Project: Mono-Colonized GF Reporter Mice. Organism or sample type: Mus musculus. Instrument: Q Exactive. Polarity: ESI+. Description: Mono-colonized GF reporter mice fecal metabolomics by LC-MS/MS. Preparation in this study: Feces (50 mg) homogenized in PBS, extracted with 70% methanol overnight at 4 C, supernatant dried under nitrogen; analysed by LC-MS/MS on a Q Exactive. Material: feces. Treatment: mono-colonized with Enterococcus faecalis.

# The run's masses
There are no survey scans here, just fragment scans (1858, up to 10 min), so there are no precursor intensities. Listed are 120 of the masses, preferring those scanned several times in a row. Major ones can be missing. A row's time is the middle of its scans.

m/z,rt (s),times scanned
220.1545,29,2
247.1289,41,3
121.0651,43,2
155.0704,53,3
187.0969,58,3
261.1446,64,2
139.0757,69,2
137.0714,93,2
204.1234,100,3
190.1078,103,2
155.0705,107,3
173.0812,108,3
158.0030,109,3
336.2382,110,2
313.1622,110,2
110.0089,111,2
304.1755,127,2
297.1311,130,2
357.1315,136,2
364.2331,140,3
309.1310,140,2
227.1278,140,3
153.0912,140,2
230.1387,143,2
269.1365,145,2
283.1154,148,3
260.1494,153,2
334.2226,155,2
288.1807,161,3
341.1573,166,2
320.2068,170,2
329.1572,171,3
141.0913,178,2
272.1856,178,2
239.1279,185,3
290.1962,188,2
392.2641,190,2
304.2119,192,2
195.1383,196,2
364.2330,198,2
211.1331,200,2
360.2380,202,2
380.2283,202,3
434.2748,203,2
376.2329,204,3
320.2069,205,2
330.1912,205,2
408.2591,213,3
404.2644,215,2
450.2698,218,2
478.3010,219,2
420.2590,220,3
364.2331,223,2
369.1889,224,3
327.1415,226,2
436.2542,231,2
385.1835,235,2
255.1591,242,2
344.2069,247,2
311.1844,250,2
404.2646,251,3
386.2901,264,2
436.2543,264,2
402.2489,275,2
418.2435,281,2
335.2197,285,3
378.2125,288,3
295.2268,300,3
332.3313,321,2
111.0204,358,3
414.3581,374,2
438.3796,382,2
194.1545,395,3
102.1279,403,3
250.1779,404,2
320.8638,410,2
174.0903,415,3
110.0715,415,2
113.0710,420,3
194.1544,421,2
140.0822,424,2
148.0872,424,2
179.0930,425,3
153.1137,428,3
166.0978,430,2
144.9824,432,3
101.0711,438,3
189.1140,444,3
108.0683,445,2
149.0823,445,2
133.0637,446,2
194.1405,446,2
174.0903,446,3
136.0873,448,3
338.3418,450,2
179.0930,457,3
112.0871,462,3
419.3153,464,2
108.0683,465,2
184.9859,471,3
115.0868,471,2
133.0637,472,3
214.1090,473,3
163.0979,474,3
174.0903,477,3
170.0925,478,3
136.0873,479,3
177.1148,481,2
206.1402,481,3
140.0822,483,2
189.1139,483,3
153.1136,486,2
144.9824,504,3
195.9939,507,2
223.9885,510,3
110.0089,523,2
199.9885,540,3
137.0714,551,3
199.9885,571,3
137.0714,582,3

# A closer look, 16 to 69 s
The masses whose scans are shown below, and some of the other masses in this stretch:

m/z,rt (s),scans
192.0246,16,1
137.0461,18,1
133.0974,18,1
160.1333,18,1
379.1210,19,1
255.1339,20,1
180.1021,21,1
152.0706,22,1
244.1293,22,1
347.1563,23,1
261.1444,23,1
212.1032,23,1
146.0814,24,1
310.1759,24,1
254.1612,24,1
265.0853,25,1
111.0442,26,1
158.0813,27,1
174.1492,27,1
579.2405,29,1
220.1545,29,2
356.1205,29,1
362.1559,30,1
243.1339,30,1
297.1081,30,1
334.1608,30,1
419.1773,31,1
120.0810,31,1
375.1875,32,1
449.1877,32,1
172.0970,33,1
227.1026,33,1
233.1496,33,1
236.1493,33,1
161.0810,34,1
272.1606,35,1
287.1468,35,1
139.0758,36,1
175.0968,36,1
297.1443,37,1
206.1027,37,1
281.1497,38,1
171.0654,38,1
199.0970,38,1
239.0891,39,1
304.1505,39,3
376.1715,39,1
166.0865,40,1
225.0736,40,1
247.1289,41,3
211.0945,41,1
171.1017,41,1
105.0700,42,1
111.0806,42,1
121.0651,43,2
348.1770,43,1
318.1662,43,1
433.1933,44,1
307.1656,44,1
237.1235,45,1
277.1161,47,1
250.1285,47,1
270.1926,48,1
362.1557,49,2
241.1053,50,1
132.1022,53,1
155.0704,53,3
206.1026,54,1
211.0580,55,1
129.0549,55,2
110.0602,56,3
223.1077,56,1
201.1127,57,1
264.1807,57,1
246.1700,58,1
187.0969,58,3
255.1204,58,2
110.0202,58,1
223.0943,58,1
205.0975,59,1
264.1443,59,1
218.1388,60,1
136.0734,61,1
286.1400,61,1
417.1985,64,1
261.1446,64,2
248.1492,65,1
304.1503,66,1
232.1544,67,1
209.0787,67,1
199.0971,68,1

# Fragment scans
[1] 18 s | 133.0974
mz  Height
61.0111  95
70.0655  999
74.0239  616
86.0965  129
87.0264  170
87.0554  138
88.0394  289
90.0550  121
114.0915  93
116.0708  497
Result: Composition C5H13N2O2+; not identified further. This ion alone may not settle the call.
Peak assignments:
- 70.0655 C4H8N+ (CH5NO2 lost)
- 74.0239 C2H4NO2+ (C3H9N lost)
- 87.0554 C3H7N2O+ (C2H6O lost)
- 88.0394 C3H6NO2+ (C2H7N lost)
- 90.0550 C3H8NO2+ (C2H5N lost)
- 116.0708 C5H10NO2+ (NH3 lost)

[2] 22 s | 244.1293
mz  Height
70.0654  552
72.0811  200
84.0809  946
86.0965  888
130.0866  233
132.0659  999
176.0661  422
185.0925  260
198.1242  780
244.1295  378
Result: Likely formula C10H17N3O4 ([M+H]+, ion C10H18N3O4+).
Peak assignments:
- 70.0654 C4H8N+
- 72.0811 C4H10N+
- 84.0809 C5H10N+
- 86.0965 C5H12N+
- 130.0866 C6H12NO2+
- 132.0659 C5H10NO3+
- 176.0661 C5H10N3O4+ (C5H8 lost)
- 185.0925 C8H13N2O3+ (C2H5NO lost)
- 198.1242 C9H16N3O2+ (CH2O2 lost)
- 244.1295 precursor

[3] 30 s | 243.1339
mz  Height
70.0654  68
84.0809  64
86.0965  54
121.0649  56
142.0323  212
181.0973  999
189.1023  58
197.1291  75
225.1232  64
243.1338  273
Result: Composition C11H19N2O4+; not identified further.
Peak assignments:
- 70.0654 C4H8N+
- 84.0809 C5H10N+
- 86.0965 C5H12N+
- 121.0649 C8H9O+
- 181.0973 C9H13N2O2+ (C2H6O2 lost)
- 189.1023 C11H13N2O+ (3 H2O lost)
- 197.1291 C10H17N2O2+ (CH2O2 lost)
- 225.1232 C11H17N2O3+ (H2O lost)
- 243.1338 precursor

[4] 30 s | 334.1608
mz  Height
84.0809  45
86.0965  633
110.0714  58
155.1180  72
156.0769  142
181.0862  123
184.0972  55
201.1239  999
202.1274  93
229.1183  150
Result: Likely formula C13H23N3O7 ([M+H]+, ion C13H24N3O7+).
Peak assignments:
- 84.0809 C5H10N+
- 86.0965 C5H12N+
- 110.0714 C5H8N3+
- 155.1180 C8H15N2O+
- 156.0769 C6H10N3O2+
- 181.0862 C10H13O3+
- 184.0972 C9H14NO3+
- 201.1239 C9H17N2O3+
- 229.1183 C10H17N2O4+

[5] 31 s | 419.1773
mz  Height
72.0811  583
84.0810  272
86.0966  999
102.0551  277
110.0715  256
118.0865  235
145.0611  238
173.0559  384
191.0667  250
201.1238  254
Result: Likely formula C16H26N4O9 ([M+H]+, ion C16H27N4O9+).
Peak assignments:
- 72.0811 C4H10N+
- 84.0810 C5H10N+
- 86.0966 C5H12N+
- 102.0551 C4H8NO2+
- 110.0715 C5H8N3+
- 118.0865 C5H12NO2+
- 145.0611 C5H9N2O3+
- 173.0559 C6H9N2O4+
- 191.0667 C6H11N2O5+
- 201.1238 C9H17N2O3+

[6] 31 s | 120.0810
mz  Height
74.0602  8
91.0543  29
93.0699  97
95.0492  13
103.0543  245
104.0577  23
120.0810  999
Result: Composition C8H10N+; not identified further. Possibly formed in the source.
Peak assignments:
- 91.0543 C7H7+ (CH3N lost)
- 93.0699 C7H9+ (HCN lost)
- 103.0543 C8H7+ (NH3 lost)
- 120.0810 precursor

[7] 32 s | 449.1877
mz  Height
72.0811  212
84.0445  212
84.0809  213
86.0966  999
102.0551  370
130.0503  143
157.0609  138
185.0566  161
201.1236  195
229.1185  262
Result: Likely formula C17H28N4O10 ([M+H]+, ion C17H29N4O10+). Class: Polypeptides.
Peak assignments:
- 72.0811 C4H10N+
- 84.0445 C4H6NO+
- 84.0809 C5H10N+
- 86.0966 C5H12N+
- 102.0551 C4H8NO2+
- 130.0503 C5H8NO3+
- 157.0609 C6H9N2O3+
- 185.0566 C7H9N2O4+
- 201.1236 C9H17N2O3+
- 229.1185 C10H17N2O4+

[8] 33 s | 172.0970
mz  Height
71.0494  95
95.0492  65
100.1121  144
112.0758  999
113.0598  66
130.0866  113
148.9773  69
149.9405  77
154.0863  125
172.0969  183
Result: Composition C8H14NO3+; not identified further.
Peak assignments:
- 71.0494 C4H7O+
- 95.0492 C6H7O+ (C2H7NO2 lost)
- 100.1121 C6H14N+ (C2O3 lost)
- 112.0758 C6H10NO+ (C2H4O2 lost)
- 113.0598 C6H9O2+ (C2H5NO lost)
- 130.0866 C6H12NO2+ (C2H2O lost)
- 154.0863 C8H12NO2+ (H2O lost)
- 172.0969 precursor

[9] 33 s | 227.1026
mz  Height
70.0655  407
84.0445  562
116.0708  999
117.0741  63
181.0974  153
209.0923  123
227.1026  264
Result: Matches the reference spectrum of PyroGlu-Pro. Formula C10H14N2O4, ion [M+H]+, structure O=C1CCC(C(=O)N2CCCC2C(=O)O)N1. Compound class: Organic acids and derivatives > Carboxylic acids and derivatives.
Peak assignments:
- 70.0655 C4H8N+ pyrrolinium (proline/pyrrolidine immonium)
- 84.0445 C4H6NO+ (piece *C1CCC(=O)N1)
- 116.0708 C5H10NO2+
- 181.0974 C9H13N2O2+ (CH2O2 lost)
- 209.0923 C10H13N2O3+ (H2O lost)
- 227.1026 precursor

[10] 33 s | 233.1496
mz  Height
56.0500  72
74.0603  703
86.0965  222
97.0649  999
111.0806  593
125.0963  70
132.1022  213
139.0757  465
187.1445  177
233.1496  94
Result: Likely formula C10H20N2O4 ([M+H]+, ion C10H21N2O4+). Class: Carboxylic acids and derivatives.
Peak assignments:
- 56.0500 C3H6N+
- 74.0603 C3H8NO+
- 86.0965 C5H12N+
- 97.0649 C6H9O+
- 111.0806 C7H11O+
- 125.0963 C8H13O+
- 132.1022 C6H14NO2+
- 139.0757 C8H11O2+
- 187.1445 C9H19N2O2+ (CH2O2 lost)
- 233.1496 precursor
Candidates for C10H20N2O4 [M+H]+, with the chance of each:
- Thr-Ile, CCC(C)C(NC(=O)C(N)C(C)O)C(=O)O (0.07)
- Threonylleucine, CC(C)CC(NC(=O)C(N)C(C)O)C(=O)O (0.06)
- none of these (0.87)

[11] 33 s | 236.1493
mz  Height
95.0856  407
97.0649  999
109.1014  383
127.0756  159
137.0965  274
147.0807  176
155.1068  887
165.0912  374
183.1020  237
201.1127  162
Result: Likely formula C10H18O5 ([M+NH4]+, ion C10H22NO5+).
Peak assignments:
- 95.0856 C7H11+
- 97.0649 C6H9O+
- 109.1014 C8H13+
- 127.0756 C7H11O2+
- 137.0965 C9H13O+
- 147.0807 C10H11O+
- 155.1068 C9H15O2+
- 165.0912 C10H13O2+
- 183.1020 C10H15O3+ (2 H2O + NH3 lost)
- 201.1127 C10H17O4+ (H2O + NH3 lost)

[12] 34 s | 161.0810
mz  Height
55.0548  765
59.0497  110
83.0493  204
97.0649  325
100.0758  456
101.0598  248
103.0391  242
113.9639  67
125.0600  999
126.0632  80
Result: Likely formula C7H12O4 ([M+H]+, ion C7H13O4+).
Peak assignments:
- 55.0548 C4H7+
- 59.0497 C3H7O+
- 83.0493 C5H7O+ (C2H6O3 lost)
- 97.0649 C6H9O+ (CH2O2 + H2O lost)
- 101.0598 C5H9O2+ (C2H4O2 lost)
- 103.0391 C4H7O3+ (C3H6O lost)
- 125.0600 C7H9O2+ (2 H2O lost)

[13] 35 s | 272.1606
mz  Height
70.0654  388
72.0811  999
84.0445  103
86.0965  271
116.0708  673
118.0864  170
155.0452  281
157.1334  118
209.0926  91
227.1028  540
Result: Likely formula C12H21N3O4 ([M+H]+, ion C12H22N3O4+).
Peak assignments:
- 70.0654 C4H8N+
- 72.0811 C4H10N+
- 84.0445 C4H6NO+
- 86.0965 C5H12N+
- 116.0708 C5H10NO2+
- 118.0864 C5H12NO2+
- 155.0452 C6H7N2O3+
- 157.1334 C8H17N2O+
- 209.0926 C10H13N2O3+
- 227.1028 C10H15N2O4+ (C2H7N lost)

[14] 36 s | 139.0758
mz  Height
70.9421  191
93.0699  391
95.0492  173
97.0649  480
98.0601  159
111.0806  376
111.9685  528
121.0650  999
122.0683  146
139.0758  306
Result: Composition C8H11O2+; not identified further.
Peak assignments:
- 93.0699 C7H9+ (CH2O2 lost)
- 95.0492 C6H7O+ (C2H4O lost)
- 97.0649 C6H9O+ (C2H2O lost)
- 111.0806 C7H11O+ (CO lost)
- 121.0650 C8H9O+ (H2O lost)
- 139.0758 precursor

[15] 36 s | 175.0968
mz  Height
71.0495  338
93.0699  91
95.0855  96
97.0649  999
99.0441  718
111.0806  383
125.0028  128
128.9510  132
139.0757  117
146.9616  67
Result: Composition C8H15O4+; not identified further.
Peak assignments:
- 71.0495 C4H7O+
- 93.0699 C7H9+
- 95.0855 C7H11+ (CH4O4 lost)
- 97.0649 C6H9O+ (C2H6O3 lost)
- 99.0441 C5H7O2+ (C3H8O2 lost)
- 111.0806 C7H11O+ (CH2O2 + H2O lost)
- 139.0757 C8H11O2+ (2 H2O lost)

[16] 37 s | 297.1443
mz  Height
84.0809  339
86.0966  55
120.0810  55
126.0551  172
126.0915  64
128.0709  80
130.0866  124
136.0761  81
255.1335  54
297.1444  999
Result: Likely formula C14H20N2O5 ([M+H]+, ion C14H21N2O5+). Class: Carboxylic acids and derivatives.
Peak assignments:
- 84.0809 C5H10N+
- 86.0966 C5H12N+
- 120.0810 C8H10N+
- 126.0551 C6H8NO2+
- 126.0915 C7H12NO+
- 128.0709 C6H10NO2+
- 130.0866 C6H12NO2+
- 136.0761 C8H10NO+
- 255.1335 C12H19N2O4+ (C2H2O lost)
- 297.1444 precursor
Candidates, with the chance of each:
- CC(=O)NC(CCCCn1cc(O)c(=O)cc1C)C(=O)O as [M+H]+ (in silico) (0.07)
- CC(=O)NC(CCCC[n+]1cc(O)cc(CO)c1)C(=O)O as [M]+ (0.04)
- CC(=O)NC(CCCCn1ccc(=O)c(O)c1C)C(=O)O as [M+H]+ (in silico) (0.04)
- none of these (0.85)

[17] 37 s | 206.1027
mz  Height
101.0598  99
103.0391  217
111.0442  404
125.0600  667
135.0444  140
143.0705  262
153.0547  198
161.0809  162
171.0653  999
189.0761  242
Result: Likely formula C8H12O5 ([M+NH4]+, ion C8H16NO5+).
Peak assignments:
- 101.0598 C5H9O2+
- 103.0391 C4H7O3+
- 111.0442 C6H7O2+
- 125.0600 C7H9O2+
- 135.0444 C8H7O2+
- 143.0705 C7H11O3+ (CH5NO2 lost)
- 153.0547 C8H9O3+ (2 H2O + NH3 lost)
- 161.0809 C7H13O4+ (CH3NO lost)
- 171.0653 C8H11O4+ (H2O + NH3 lost)
- 189.0761 C8H13O5+ (NH3 lost)

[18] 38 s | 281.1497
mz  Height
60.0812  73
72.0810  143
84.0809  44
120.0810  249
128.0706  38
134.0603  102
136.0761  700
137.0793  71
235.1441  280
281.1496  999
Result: Composition C14H21N2O4+; not identified further. Class: Carboxylic acids and derivatives.
Peak assignments:
- 60.0812 C3H10N+
- 72.0810 C4H10N+
- 84.0809 C5H10N+
- 120.0810 C8H10N+
- 128.0706 C6H10NO2+
- 134.0603 C8H8NO+
- 136.0761 C8H10NO+
- 235.1441 C13H19N2O2+ (CH2O2 lost)
- 281.1496 precursor

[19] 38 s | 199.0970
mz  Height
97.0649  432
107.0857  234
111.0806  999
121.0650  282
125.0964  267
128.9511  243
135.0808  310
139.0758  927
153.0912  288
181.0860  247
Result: Composition C10H15O4+; not identified further.
Peak assignments:
- 97.0649 C6H9O+
- 107.0857 C8H11+ (C2H4O4 lost)
- 111.0806 C7H11O+ (C3H4O3 lost)
- 121.0650 C8H9O+ (C2H6O3 lost)
- 125.0964 C8H13O+ (C2H2O3 lost)
- 135.0808 C9H11O+ (CH2O2 + H2O lost)
- 139.0758 C8H11O2+ (C2H4O2 lost)
- 153.0912 C9H13O2+ (CH2O2 lost)
- 181.0860 C10H13O3+ (H2O lost)

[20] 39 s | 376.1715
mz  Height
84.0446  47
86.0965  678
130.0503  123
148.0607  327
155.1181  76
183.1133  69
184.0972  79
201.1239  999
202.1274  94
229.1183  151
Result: Likely formula C15H25N3O8 ([M+H]+, ion C15H26N3O8+).
Peak assignments:
- 84.0446 C4H6NO+
- 86.0965 C5H12N+
- 130.0503 C5H8NO3+
- 148.0607 C5H10NO4+
- 155.1181 C8H15N2O+
- 183.1133 C9H15N2O2+
- 184.0972 C9H14NO3+
- 201.1239 C9H17N2O3+
- 229.1183 C10H17N2O4+
Candidates for C15H25N3O8 [M+H]+, with the chance of each:
- Asp-Ile-Glu, CCC(C)C(NC(=O)C(N)CC(=O)O)C(=O)NC(CCC(=O)O)C(=O)O (0.07)
- Asp-Leu-Glu, CC(C)CC(NC(=O)C(N)CC(=O)O)C(=O)NC(CCC(=O)O)C(=O)O (0.05)
- none of these (0.88)

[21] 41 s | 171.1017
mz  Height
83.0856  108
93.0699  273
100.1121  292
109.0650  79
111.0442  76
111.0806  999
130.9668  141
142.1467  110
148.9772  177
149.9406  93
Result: Likely formula C9H14O3 ([M+H]+, ion C9H15O3+).
Peak assignments:
- 83.0856 C6H11+ (C3H4O3 lost)
- 93.0699 C7H9+ (C2H6O3 lost)
- 109.0650 C7H9O+ (C2H6O2 lost)
- 111.0442 C6H7O2+ (C3H8O lost)
- 111.0806 C7H11O+ (C2H4O2 lost)

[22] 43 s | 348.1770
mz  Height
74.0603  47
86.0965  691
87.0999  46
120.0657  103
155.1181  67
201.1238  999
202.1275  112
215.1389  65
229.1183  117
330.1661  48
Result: Likely formula C14H25N3O7 ([M+H]+, ion C14H26N3O7+).
Peak assignments:
- 74.0603 C3H8NO+
- 86.0965 C5H12N+
- 120.0657 C4H10NO3+
- 155.1181 C8H15N2O+
- 201.1238 C9H17N2O3+
- 215.1389 C10H19N2O3+
- 229.1183 C10H17N2O4+
- 330.1661 C14H24N3O6+ (H2O lost)
Candidates for C14H25N3O7 [M+H]+, with the chance of each:
- Asp-Leu-Thr, CC(C)CC(NC(=O)C(N)CC(=O)O)C(=O)NC(C(=O)O)C(C)O (0.20)
- Asp-Ile-Thr, CCC(C)C(NC(=O)C(N)CC(=O)O)C(=O)NC(C(=O)O)C(C)O (0.13)
- none of these (0.67)

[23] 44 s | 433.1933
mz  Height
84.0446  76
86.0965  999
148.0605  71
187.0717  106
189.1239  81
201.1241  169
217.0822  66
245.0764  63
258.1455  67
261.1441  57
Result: Likely formula C17H28N4O9 ([M+H]+, ion C17H29N4O9+). Class: Polypeptides.
Peak assignments:
- 84.0446 C4H6NO+
- 86.0965 C5H12N+
- 148.0605 C5H10NO4+
- 187.0717 C7H11N2O4+
- 189.1239 C8H17N2O3+
- 201.1241 C9H17N2O3+
- 217.0822 C8H13N2O5+
- 245.0764 C9H13N2O6+
- 258.1455 C11H20N3O4+
- 261.1441 C11H21N2O5+

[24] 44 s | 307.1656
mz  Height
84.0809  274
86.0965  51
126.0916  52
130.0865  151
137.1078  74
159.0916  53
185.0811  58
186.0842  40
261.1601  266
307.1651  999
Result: Composition C16H23N2O4+; not identified further.
Peak assignments:
- 84.0809 C5H10N+
- 86.0965 C5H12N+
- 126.0916 C7H12NO+
- 130.0865 C6H12NO2+
- 137.1078 C8H13N2+
- 159.0916 C10H11N2+
- 185.0811 C9H13O4+
- 261.1601 C15H21N2O2+ (CH2O2 lost)
- 307.1651 precursor

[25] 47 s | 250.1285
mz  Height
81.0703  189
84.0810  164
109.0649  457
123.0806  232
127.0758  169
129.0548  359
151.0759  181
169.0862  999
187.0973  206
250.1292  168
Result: Composition C10H20NO6+; not identified further.
Peak assignments:
- 81.0703 C6H9+
- 109.0649 C7H9O+
- 127.0758 C7H11O2+
- 129.0548 C6H9O3+
- 151.0759 C9H11O2+
- 169.0862 C9H13O3+
- 187.0973 C9H15O4+ (CH5NO2 lost)
- 250.1292 precursor

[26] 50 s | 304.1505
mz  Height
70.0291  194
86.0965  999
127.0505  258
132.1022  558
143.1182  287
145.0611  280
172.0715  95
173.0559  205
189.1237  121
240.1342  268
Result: Likely formula C12H21N3O6 ([M+H]+, ion C12H22N3O6+). Class: Polypeptides.
Peak assignments:
- 70.0291 C3H4NO+
- 86.0965 C5H12N+
- 127.0505 C5H7N2O2+
- 132.1022 C6H14NO2+
- 143.1182 C7H15N2O+
- 145.0611 C5H9N2O3+
- 172.0715 C6H10N3O3+
- 173.0559 C6H9N2O4+
- 189.1237 C8H17N2O3+
- 240.1342 C11H18N3O3+ (CH2O2 + H2O lost)
Candidates for C12H21N3O6 [M+H]+, with the chance of each:
- Asp-Gly-Leu, CC(C)CC(NC(=O)CNC(=O)C(N)CC(=O)O)C(=O)O (0.16)
- Asp-Gly-Ile, CCC(C)C(NC(=O)CNC(=O)C(N)CC(=O)O)C(=O)O (0.09)
- none of these (0.75)

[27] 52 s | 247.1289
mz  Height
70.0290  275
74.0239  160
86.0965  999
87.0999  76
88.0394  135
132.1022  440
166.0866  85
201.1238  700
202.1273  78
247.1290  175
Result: Likely formula C10H18N2O5 ([M+H]+, ion C10H19N2O5+).
Peak assignments:
- 70.0290 C3H4NO+
- 74.0239 C2H4NO2+
- 86.0965 C5H12N+
- 88.0394 C3H6NO2+
- 132.1022 C6H14NO2+
- 166.0866 C9H12NO2+
- 201.1238 C9H17N2O3+ (CH2O2 lost)
- 247.1290 precursor
Candidates for C10H18N2O5 [M+H]+, with the chance of each:
- beta-Aspartylleucine, CC(C)CC(NC(=O)CC(N)C(=O)O)C(=O)O (0.43)
- Asp-Ile, CCC(C)C(NC(=O)C(N)CC(=O)O)C(=O)O (0.03)
- none of these (0.54)

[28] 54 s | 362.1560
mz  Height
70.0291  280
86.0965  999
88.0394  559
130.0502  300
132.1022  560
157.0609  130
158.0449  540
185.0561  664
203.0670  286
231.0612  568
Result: Likely formula C14H23N3O8 ([M+H]+, ion C14H24N3O8+).
Peak assignments:
- 70.0291 C3H4NO+
- 86.0965 C5H12N+
- 88.0394 C3H6NO2+
- 130.0502 C5H8NO3+
- 132.1022 C6H14NO2+
- 157.0609 C6H9N2O3+
- 158.0449 C6H8NO4+
- 185.0561 C7H9N2O4+
- 203.0670 C7H11N2O5+
- 231.0612 C8H11N2O6+
Candidates for C14H23N3O8 [M+H]+, with the chance of each:
- Asp-Asp-Ile, CCC(C)C(NC(=O)C(CC(=O)O)NC(=O)C(N)CC(=O)O)C(=O)O (0.12)
- Asp-Asp-Leu, CC(C)CC(NC(=O)C(CC(=O)O)NC(=O)C(N)CC(=O)O)C(=O)O (0.11)
- none of these (0.77)

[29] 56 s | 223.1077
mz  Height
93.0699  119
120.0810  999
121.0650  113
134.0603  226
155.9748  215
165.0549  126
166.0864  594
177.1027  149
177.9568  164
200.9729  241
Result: Level 3: C11H14N2O3 | [M+H]+ | Glycyl-L-phenylalanine or isomer | NCC(=O)NC(Cc1ccccc1)C(=O)O. Class: Organic acids and derivatives > Carboxylic acids and derivatives.
Peak assignments:
- 93.0699 C7H9+
- 120.0810 C8H10N+
- 121.0650 C8H9O+
- 134.0603 C8H8NO+ (C3H7NO2 lost)
- 165.0549 C9H9O3+ (C2H6N2 lost)
- 166.0864 C9H12NO2+ (C2H3NO lost)
- 177.1027 C10H13N2O+ (CH2O2 lost)

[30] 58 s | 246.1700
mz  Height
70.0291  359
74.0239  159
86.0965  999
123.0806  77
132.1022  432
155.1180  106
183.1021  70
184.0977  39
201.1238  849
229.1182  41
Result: Composition C12H24NO4+; not identified further. Class: Carboxylic acids and derivatives.
Peak assignments:
- 70.0291 C3H4NO+
- 74.0239 C2H4NO2+
- 86.0965 C5H12N+
- 132.1022 C6H14NO2+
- 183.1021 C10H15O3+

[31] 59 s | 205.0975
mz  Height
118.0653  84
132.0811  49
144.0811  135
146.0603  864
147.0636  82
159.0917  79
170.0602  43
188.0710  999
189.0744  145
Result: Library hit: Tryptophan; C11H12N2O2; [M+H]+; NC(Cc1c[nH]c2ccccc12)C(=O)O. The spectrum does not separate it from O=C(O)CNCc1c[nH]c2ccccc12. (Organoheterocyclic compounds / Indoles and derivatives).
Peak assignments:
- 118.0653 C8H8N+ (C3H5NO2 lost)
- 132.0811 C9H10N+ (C2H3NO2 lost)
- 144.0811 C10H10N+ (CH3NO2 lost)
- 146.0603 C9H8NO+ (C2H5NO lost)
- 159.0917 C10H11N2+ (CH2O2 lost)
- 170.0602 C11H8NO+ (H2O + NH3 lost)
- 188.0710 C11H10NO2+ (NH3 lost)

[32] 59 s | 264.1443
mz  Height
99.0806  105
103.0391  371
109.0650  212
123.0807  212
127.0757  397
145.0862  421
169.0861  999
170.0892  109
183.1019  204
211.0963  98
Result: Composition C11H22NO6+; not identified further.
Peak assignments:
- 99.0806 C6H11O+
- 103.0391 C4H7O3+
- 109.0650 C7H9O+
- 127.0757 C7H11O2+
- 145.0862 C7H13O3+
- 169.0861 C9H13O3+
- 183.1019 C10H15O3+
- 211.0963 C11H15O4+ (2 H2O + NH3 lost)

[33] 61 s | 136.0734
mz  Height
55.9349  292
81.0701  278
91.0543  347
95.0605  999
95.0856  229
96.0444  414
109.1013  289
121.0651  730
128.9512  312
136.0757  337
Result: Tentative composition C8H10NO+.

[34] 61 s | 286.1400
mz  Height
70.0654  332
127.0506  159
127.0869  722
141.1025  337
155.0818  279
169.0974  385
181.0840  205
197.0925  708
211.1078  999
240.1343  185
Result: Likely formula C12H19N3O5 ([M+H]+, ion C12H20N3O5+). Class: Carboxylic acids and derivatives.
Peak assignments:
- 70.0654 C4H8N+
- 127.0506 C5H7N2O2+
- 127.0869 C6H11N2O+
- 141.1025 C7H13N2O+
- 155.0818 C7H11N2O2+
- 169.0974 C8H13N2O2+
- 181.0840 C8H11N3O2+•
- 197.0925 C9H13N2O3+ (C3H7NO2 lost)
- 211.1078 C10H15N2O3+ (C2H5NO2 lost)
- 240.1343 C11H18N3O3+ (CH2O2 lost)

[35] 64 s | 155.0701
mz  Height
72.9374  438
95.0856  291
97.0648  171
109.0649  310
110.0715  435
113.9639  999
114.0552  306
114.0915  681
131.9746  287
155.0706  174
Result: Tentative composition C8H11O3+. Some main peaks are unassigned, so the spectrum may be mixed.

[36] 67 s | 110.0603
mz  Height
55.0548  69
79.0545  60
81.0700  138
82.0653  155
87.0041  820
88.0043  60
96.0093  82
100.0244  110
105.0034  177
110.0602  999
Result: Likely formula C6H7NO ([M+H]+, ion C6H8NO+). Some main peaks are unassigned, so the spectrum may be mixed.

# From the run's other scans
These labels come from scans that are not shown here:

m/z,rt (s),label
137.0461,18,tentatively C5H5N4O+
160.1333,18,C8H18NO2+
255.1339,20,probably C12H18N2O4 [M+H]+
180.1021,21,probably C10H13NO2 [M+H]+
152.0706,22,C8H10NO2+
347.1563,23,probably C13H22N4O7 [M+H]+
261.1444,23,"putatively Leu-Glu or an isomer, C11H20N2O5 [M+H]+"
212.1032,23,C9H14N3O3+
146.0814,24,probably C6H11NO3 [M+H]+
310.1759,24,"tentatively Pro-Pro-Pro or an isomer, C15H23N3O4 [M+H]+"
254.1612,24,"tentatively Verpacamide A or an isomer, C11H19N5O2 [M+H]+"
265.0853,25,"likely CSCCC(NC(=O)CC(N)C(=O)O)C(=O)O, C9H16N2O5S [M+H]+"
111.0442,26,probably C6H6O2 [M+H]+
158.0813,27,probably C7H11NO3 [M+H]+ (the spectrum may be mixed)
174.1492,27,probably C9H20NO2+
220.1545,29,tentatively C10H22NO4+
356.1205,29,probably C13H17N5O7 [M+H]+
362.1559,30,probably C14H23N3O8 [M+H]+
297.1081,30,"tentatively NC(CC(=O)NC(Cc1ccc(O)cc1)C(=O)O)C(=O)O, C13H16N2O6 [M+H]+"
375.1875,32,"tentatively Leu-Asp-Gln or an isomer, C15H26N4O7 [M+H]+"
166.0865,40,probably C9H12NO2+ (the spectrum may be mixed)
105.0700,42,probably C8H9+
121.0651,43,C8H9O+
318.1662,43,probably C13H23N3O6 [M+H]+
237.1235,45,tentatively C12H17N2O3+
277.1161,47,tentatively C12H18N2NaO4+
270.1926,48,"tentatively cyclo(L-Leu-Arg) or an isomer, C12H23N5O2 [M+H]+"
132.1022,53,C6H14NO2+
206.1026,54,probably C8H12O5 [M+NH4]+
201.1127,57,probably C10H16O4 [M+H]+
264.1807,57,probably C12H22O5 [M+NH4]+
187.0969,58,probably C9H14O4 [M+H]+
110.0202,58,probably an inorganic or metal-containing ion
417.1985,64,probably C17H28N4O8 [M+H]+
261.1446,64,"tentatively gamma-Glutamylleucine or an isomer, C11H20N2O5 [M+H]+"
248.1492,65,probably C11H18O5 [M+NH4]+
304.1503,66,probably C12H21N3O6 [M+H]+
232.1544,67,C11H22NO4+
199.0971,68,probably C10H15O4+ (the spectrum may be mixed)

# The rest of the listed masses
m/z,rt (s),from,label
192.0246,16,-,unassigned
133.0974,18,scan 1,probably C5H13N2O2+
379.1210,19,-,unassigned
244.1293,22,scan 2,probably C10H17N3O4 [M+H]+
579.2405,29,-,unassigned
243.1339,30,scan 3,C11H19N2O4+
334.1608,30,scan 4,probably C13H23N3O7 [M+H]+
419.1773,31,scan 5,probably C16H26N4O9 [M+H]+
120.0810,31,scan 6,C8H10N+
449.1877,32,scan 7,probably C17H28N4O10 [M+H]+
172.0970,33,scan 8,C8H14NO3+
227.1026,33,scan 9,"putatively PyroGlu-Pro, C10H14N2O4 [M+H]+"
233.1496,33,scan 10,probably C10H20N2O4 [M+H]+
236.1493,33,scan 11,probably C10H18O5 [M+NH4]+
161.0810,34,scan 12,probably C7H12O4 [M+H]+
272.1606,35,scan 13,probably C12H21N3O4 [M+H]+
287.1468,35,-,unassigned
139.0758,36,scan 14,C8H11O2+
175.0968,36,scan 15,C8H15O4+
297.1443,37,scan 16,probably C14H20N2O5 [M+H]+
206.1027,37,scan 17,probably C8H12O5 [M+NH4]+
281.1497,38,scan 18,C14H21N2O4+
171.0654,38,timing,probably [M+H-H2O]+ of the molecule that gives 206.1027 (C8H12O5)
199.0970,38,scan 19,C10H15O4+
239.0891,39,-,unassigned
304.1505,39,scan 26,probably C12H21N3O6 [M+H]+
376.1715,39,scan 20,probably C15H25N3O8 [M+H]+
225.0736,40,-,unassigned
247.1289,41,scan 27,probably C10H18N2O5 [M+H]+
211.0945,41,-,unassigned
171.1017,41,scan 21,probably C9H14O3 [M+H]+
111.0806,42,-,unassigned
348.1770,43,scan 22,probably C14H25N3O7 [M+H]+
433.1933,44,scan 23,probably C17H28N4O9 [M+H]+
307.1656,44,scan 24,C16H23N2O4+
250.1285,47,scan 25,C10H20NO6+
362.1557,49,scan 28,probably C14H23N3O8 [M+H]+
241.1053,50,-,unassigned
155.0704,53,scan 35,tentatively C8H11O3+ (the spectrum may be mixed)
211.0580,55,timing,probably [M+Na]+ of the molecule that gives 206.1026 (C8H12O5)
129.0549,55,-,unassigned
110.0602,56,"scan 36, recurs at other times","probably C6H7NO [M+H]+ (the spectrum may be mixed) (perhaps background, or a peak's tail)"
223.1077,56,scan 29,"tentatively Glycyl-L-phenylalanine or an isomer, C11H14N2O3 [M+H]+"
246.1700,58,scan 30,C12H24NO4+
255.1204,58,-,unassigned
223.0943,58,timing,probably [M+Na]+ of the molecule that gives 201.1127 (C10H16O4)
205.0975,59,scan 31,"putatively Tryptophan or an isomer, C11H12N2O2 [M+H]+"
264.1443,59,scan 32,C11H22NO6+
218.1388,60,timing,probably [M+NH4]+ of the molecule that gives 201.1127 (C10H16O4)
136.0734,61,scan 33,tentatively C8H10NO+
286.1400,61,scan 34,probably C12H19N3O5 [M+H]+
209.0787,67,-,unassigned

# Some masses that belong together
- At 37 s, 2 masses probably come from one molecule, C8H12O5: 206.1027 [M+NH4]+ and 171.0654 [M+H-H2O]+.
- At 54 s, 2 masses probably come from one molecule, C8H12O5: 206.1026 [M+NH4]+ and 211.0580 [M+Na]+.
- At 57 s, 3 masses probably come from one molecule, C10H16O4: 201.1127 [M+H]+, 223.0943 [M+Na]+ and 218.1388 [M+NH4]+.